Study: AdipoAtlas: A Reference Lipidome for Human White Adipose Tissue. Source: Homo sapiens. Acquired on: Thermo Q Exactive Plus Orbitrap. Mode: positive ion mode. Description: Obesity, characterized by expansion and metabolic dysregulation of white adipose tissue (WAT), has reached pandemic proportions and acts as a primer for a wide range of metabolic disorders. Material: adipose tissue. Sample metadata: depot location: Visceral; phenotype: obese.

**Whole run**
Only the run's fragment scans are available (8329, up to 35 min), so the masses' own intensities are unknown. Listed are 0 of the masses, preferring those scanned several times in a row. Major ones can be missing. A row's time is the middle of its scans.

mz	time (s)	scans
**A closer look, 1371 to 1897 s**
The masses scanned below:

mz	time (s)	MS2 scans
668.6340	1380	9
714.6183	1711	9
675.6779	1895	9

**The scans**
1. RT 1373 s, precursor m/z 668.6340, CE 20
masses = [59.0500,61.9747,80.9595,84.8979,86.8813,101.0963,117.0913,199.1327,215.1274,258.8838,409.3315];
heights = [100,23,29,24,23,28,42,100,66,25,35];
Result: Tentative composition C45H82NO2+. This scan alone may not settle the call. Some main peaks are unassigned, so the spectrum may be mixed.

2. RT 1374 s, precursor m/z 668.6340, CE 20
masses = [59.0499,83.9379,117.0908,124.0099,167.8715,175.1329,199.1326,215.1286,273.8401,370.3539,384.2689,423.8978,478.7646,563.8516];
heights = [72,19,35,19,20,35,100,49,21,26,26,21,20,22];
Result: Tentative composition C45H82NO2+. This scan alone may not settle the call. Some main peaks are unassigned, so the spectrum may be mixed.

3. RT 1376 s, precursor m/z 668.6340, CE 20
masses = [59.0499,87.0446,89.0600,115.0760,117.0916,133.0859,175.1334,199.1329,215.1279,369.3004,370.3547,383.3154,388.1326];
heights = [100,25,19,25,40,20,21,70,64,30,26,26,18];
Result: Tentative composition C45H82NO2+. This scan alone may not settle the call.

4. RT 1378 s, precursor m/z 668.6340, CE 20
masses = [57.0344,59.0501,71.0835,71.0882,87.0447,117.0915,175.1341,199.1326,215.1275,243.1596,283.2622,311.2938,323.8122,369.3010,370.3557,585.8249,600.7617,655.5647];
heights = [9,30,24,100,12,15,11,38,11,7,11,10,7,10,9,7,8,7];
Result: Tentative composition C45H82NO2+. This scan alone may not settle the call. Some main peaks are unassigned, so the spectrum may be mixed.

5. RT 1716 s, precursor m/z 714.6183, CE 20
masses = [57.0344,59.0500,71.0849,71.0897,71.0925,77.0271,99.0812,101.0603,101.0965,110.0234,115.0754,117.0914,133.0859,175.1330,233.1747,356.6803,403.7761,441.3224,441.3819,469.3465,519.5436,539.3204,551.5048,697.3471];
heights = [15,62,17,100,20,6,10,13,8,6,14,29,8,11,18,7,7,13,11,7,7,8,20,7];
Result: Tentative composition C47H81NNaO2+. Another ion of the same compound would help confirm this.

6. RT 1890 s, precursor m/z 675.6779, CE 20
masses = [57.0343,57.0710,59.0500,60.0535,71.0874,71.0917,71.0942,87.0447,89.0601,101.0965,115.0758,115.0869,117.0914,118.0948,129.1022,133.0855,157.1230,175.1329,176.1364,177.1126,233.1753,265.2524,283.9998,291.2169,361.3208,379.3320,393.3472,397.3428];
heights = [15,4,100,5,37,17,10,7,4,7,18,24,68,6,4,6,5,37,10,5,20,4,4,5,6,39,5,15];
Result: Tentative composition C44H87N2O2+. This spectrum alone may not be enough to confirm it.

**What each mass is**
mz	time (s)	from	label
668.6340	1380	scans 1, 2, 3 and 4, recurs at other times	tentatively C45H82NO2+ (the spectrum may be mixed) (perhaps background, or a peak's tail)
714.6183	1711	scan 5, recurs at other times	tentatively C47H81NNaO2+ (perhaps background, or a peak's tail)
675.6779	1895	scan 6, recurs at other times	tentatively C44H87N2O2+ (perhaps background, or a peak's tail)